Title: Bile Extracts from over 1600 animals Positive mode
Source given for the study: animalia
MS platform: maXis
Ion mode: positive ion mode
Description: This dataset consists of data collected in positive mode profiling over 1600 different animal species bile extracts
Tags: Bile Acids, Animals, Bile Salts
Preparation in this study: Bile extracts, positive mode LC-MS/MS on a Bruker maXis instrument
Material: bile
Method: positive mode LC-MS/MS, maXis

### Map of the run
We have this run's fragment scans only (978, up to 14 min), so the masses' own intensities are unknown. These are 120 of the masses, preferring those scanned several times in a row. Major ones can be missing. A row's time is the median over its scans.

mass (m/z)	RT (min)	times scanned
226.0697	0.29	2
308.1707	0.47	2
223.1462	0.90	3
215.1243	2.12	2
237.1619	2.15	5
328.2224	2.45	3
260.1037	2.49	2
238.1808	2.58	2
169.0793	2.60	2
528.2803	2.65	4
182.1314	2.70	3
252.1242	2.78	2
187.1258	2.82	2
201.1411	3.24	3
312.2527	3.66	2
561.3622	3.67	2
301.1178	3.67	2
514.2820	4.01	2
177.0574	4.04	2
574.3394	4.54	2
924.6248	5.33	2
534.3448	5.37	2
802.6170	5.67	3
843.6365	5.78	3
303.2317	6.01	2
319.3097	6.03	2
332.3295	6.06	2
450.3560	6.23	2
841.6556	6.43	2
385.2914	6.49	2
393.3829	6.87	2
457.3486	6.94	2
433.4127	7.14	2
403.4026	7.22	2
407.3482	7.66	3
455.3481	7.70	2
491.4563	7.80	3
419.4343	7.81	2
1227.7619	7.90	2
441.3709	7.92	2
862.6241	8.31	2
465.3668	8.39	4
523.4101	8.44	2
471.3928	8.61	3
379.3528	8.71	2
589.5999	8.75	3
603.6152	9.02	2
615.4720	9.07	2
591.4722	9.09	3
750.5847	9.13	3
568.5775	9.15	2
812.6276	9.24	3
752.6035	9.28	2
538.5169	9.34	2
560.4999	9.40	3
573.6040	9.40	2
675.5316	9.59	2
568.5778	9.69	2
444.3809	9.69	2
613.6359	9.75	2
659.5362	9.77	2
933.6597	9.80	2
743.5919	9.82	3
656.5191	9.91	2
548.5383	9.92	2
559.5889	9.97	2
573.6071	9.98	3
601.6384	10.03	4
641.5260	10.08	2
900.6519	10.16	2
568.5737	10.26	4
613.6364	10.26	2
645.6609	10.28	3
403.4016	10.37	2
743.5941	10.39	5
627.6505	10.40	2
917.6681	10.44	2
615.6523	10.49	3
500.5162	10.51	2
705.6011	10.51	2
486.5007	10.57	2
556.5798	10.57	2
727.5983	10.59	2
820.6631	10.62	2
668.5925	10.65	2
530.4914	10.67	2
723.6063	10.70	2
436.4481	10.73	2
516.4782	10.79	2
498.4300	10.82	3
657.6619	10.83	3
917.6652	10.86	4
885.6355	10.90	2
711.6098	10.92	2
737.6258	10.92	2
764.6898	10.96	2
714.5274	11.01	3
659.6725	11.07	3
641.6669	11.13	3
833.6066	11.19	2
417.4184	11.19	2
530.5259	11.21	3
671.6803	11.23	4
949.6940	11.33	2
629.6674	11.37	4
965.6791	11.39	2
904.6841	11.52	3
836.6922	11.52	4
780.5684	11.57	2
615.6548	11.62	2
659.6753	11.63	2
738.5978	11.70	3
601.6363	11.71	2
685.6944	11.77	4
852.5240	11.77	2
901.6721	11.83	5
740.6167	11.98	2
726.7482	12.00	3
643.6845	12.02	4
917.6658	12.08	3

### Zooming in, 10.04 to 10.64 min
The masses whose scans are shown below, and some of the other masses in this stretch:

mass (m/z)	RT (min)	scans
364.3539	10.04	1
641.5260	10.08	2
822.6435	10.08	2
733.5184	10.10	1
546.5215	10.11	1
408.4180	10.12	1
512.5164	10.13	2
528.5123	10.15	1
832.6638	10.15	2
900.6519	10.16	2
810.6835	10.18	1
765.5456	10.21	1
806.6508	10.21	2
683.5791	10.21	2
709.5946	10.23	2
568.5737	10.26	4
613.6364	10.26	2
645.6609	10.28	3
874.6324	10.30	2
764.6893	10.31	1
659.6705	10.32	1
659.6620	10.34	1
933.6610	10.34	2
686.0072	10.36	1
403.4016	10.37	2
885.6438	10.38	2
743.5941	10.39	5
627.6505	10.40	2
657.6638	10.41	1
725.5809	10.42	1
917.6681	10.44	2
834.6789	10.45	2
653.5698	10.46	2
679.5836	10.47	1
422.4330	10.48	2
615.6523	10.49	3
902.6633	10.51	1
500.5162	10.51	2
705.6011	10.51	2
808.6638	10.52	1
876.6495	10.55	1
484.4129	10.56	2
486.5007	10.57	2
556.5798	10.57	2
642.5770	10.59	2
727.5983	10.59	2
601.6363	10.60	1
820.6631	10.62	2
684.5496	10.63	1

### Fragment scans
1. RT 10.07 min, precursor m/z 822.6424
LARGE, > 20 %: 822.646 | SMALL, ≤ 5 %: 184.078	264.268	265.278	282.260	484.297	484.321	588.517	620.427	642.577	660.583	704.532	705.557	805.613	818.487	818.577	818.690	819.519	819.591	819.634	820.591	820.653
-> Best ion formula, uncertain: C46H89NNaO9+. This scan alone may not settle the call.

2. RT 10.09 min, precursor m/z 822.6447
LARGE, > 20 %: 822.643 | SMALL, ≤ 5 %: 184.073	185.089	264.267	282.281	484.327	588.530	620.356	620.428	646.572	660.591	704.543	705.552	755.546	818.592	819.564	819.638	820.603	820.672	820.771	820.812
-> Best ion formula, uncertain: C46H89NNaO9+. This scan alone may not settle the call.

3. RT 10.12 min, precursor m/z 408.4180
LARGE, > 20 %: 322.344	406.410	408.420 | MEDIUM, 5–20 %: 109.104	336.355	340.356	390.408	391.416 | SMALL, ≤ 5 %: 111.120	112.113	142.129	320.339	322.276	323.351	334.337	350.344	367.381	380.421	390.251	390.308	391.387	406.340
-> Best ion formula, uncertain: C27H54NO+.

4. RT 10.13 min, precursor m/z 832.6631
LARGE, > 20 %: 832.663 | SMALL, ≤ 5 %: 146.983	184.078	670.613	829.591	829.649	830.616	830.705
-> The ion is C48H91NNaO8+. Another ion of the same compound would help confirm this.

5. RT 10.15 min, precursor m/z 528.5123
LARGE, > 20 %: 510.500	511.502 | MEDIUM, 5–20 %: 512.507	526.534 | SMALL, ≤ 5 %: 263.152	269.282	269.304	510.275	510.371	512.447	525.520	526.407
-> Best ion formula, uncertain: C36H66NO+. Another ion of the same compound would help confirm this. (p = 0.71).
Peak assignments:
- 510.500 C36H64N+ (loss of H2O)

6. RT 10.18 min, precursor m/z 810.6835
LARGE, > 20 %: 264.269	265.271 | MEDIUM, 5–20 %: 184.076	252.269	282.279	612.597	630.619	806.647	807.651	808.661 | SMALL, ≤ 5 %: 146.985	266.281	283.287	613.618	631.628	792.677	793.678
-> Fragments are those of a hexosylceramide. Mass fits HexCer 18:1;O2/24:1, C48H91NO8, as [M+H]+. Double-bond positions are not determined.
Peak assignments:
- 252.269 C17H34N+
- 264.269 C18H34N+
- 282.279 C18H36NO+
- 612.597 C38H78NO4+
- 630.619 C42H80NO2+
- 792.677 C48H90NO7+ (loss of H2O)

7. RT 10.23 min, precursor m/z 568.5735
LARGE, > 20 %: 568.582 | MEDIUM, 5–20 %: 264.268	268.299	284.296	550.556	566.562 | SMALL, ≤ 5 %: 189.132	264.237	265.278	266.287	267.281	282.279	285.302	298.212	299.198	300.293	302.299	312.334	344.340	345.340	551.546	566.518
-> Reads as inorganic or metal-containing ion. This scan alone may not settle the call. (p = 0.63)

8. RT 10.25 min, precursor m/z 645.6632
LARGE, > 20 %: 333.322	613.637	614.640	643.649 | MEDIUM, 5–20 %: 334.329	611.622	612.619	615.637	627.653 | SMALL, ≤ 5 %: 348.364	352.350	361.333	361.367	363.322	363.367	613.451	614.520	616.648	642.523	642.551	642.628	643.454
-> Reads as inorganic or metal-containing ion. (p = 0.80)

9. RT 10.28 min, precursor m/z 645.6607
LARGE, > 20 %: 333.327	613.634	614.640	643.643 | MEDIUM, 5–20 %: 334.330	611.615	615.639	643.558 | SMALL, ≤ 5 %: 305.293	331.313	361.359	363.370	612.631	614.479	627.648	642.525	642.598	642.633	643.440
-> Reads as inorganic or metal-containing ion. (p = 0.80)

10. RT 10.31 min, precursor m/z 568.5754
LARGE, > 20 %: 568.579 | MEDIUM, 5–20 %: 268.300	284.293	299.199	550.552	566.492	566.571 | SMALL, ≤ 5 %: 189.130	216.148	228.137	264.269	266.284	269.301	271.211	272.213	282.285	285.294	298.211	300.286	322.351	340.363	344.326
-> Reads as inorganic or metal-containing ion. This scan alone may not settle the call. (p = 0.52)

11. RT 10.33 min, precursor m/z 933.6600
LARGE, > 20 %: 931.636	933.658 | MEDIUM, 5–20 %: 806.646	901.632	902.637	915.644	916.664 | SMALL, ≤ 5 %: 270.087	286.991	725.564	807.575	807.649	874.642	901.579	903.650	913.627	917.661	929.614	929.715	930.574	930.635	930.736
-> Precursor loses CH2O to 903.650, CH4O to 901.632.

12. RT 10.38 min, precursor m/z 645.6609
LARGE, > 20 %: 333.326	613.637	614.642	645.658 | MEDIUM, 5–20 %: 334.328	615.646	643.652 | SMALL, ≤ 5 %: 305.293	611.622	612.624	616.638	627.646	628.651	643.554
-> Reads as inorganic or metal-containing ion. (p = 0.80)

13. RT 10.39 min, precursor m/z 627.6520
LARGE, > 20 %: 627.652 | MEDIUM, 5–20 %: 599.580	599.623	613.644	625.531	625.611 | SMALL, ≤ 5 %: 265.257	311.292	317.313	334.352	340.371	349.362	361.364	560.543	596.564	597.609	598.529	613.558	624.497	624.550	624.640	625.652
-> Precursor loses C2H4 to 599.623.

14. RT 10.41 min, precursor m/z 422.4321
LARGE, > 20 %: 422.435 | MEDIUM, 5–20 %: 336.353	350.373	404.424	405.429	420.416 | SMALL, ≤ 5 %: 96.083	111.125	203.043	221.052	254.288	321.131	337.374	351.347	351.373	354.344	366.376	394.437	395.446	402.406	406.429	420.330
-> Precursor loses H2O to 404.424, CO to 394.437.

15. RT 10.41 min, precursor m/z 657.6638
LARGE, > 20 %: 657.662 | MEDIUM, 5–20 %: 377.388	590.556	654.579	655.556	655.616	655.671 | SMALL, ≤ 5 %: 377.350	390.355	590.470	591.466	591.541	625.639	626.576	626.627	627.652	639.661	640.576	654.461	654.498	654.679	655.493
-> Precursor loses CH2O to 627.652, CH5N to 626.627, CH4O to 625.639.

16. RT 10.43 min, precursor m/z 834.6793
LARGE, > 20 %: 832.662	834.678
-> Best ion formula, uncertain: C50H92NO8+.

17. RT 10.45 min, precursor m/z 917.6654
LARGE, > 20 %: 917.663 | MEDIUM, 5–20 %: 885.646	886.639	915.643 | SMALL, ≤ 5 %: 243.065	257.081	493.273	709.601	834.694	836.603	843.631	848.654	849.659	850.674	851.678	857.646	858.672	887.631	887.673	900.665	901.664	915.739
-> Precursor loses CH4O to 885.646, C2H4O2 to 857.646.

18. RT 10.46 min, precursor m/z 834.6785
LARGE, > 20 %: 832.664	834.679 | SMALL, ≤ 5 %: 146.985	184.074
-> Best ion formula, uncertain: C50H92NO8+.

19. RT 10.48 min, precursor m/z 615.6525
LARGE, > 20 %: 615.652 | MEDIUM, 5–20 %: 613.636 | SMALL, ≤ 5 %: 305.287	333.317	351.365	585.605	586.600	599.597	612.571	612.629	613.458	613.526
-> Tentative formulas, best first: C42H83N2+ 0.31.

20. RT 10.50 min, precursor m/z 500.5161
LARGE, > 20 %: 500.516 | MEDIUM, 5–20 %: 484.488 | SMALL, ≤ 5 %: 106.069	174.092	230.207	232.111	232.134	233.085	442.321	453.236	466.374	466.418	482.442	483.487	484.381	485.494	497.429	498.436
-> Best ion formula, uncertain: C35H66N+. (p = 0.70).
Peak assignments:
- 484.488 C34H62N+ (loss of CH4)
- 500.516 C35H66N+ precursor

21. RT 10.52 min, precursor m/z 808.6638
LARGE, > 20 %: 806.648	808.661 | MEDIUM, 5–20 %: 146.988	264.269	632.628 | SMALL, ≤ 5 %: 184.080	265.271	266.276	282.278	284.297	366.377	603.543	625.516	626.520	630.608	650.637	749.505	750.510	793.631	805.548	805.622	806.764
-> Best ion formula, uncertain: C48H90NO8+.

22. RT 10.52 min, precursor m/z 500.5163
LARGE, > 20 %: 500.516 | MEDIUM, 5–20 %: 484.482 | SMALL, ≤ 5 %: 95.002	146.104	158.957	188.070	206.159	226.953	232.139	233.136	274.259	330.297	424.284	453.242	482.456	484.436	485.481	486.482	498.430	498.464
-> Best ion formula, uncertain: C35H66N+. This scan alone may not settle the call.

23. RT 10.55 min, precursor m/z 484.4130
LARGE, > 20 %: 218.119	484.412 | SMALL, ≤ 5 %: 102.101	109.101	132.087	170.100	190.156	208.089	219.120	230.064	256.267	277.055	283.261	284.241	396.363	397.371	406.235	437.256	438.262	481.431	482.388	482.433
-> Tentative formulas, best first: C32H54NO2+ 0.74. If right, neutral C32H53NO2, [M+H]+. Assuming C32H54NO2+: fragment formulas: 396.363 C28H46N+, 218.119 C13H16NO2+, 109.101 C8H13+.

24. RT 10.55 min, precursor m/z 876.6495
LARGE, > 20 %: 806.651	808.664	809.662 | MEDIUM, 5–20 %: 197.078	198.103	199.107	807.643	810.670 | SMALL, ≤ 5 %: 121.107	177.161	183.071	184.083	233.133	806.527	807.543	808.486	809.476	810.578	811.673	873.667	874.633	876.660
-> Best ion formula, uncertain: C49H91NNaO10+. Another ion of the same compound would help confirm this. (p = 0.70).
Peak assignments:
- 197.078 C8H14NaO4+
- 876.660 C49H91NNaO10+ precursor

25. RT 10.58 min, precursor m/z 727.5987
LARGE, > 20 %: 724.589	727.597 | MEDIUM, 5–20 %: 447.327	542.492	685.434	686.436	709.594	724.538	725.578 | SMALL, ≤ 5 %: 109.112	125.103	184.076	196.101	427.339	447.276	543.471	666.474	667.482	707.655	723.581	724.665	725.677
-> Precursor loses H2O to 709.594.

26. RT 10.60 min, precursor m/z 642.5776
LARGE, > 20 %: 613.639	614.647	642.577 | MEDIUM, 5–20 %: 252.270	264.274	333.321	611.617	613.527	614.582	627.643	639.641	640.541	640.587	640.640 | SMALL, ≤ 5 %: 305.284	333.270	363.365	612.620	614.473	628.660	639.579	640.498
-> Best ion formula, uncertain: C42H76NO3+. This scan alone may not settle the call.

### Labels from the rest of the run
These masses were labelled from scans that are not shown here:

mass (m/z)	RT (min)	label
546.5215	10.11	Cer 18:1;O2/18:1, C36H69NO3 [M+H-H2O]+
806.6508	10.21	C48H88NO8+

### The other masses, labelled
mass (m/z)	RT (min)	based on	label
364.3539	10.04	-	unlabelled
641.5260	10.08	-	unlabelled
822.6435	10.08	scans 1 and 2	tentatively C46H89NNaO9+
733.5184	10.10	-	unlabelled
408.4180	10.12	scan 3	tentatively C27H54NO+
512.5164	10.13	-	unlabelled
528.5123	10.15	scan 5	tentatively C36H66NO+
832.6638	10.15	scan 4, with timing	probably [M+Na]+ of the molecule that gives 810.6835 (HexCer 18:1;O2/24:1)
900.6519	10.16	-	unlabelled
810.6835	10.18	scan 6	HexCer 18:1;O2/24:1, C48H91NO8 [M+H]+
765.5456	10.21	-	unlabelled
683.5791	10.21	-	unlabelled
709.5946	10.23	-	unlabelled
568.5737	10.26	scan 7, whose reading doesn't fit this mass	unlabelled
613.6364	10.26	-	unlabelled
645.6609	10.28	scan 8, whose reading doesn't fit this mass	unlabelled
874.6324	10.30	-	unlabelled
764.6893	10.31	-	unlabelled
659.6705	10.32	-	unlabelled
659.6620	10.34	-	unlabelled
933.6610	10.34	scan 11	unlabelled
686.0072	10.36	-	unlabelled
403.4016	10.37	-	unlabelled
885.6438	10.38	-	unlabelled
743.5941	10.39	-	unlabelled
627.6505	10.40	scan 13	unlabelled
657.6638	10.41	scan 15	unlabelled
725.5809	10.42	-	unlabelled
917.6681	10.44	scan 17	unlabelled
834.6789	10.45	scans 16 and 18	tentatively C50H92NO8+
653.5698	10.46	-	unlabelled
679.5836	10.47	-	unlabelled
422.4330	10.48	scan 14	unlabelled
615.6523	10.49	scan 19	unlabelled
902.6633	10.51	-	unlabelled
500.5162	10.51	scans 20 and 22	tentatively C35H66N+
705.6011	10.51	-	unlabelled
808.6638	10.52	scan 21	tentatively C48H90NO8+
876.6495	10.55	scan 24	tentatively C49H91NNaO10+
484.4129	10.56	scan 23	unlabelled
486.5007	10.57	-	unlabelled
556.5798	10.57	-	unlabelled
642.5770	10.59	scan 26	tentatively C42H76NO3+
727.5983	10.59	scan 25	unlabelled
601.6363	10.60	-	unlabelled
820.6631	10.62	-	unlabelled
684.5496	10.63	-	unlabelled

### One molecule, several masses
- At 10.18 min, 2 masses probably come from one molecule, HexCer 18:1;O2/24:1 (C48H91NO8): 810.6835 [M+H]+ and 832.6638 [M+Na]+.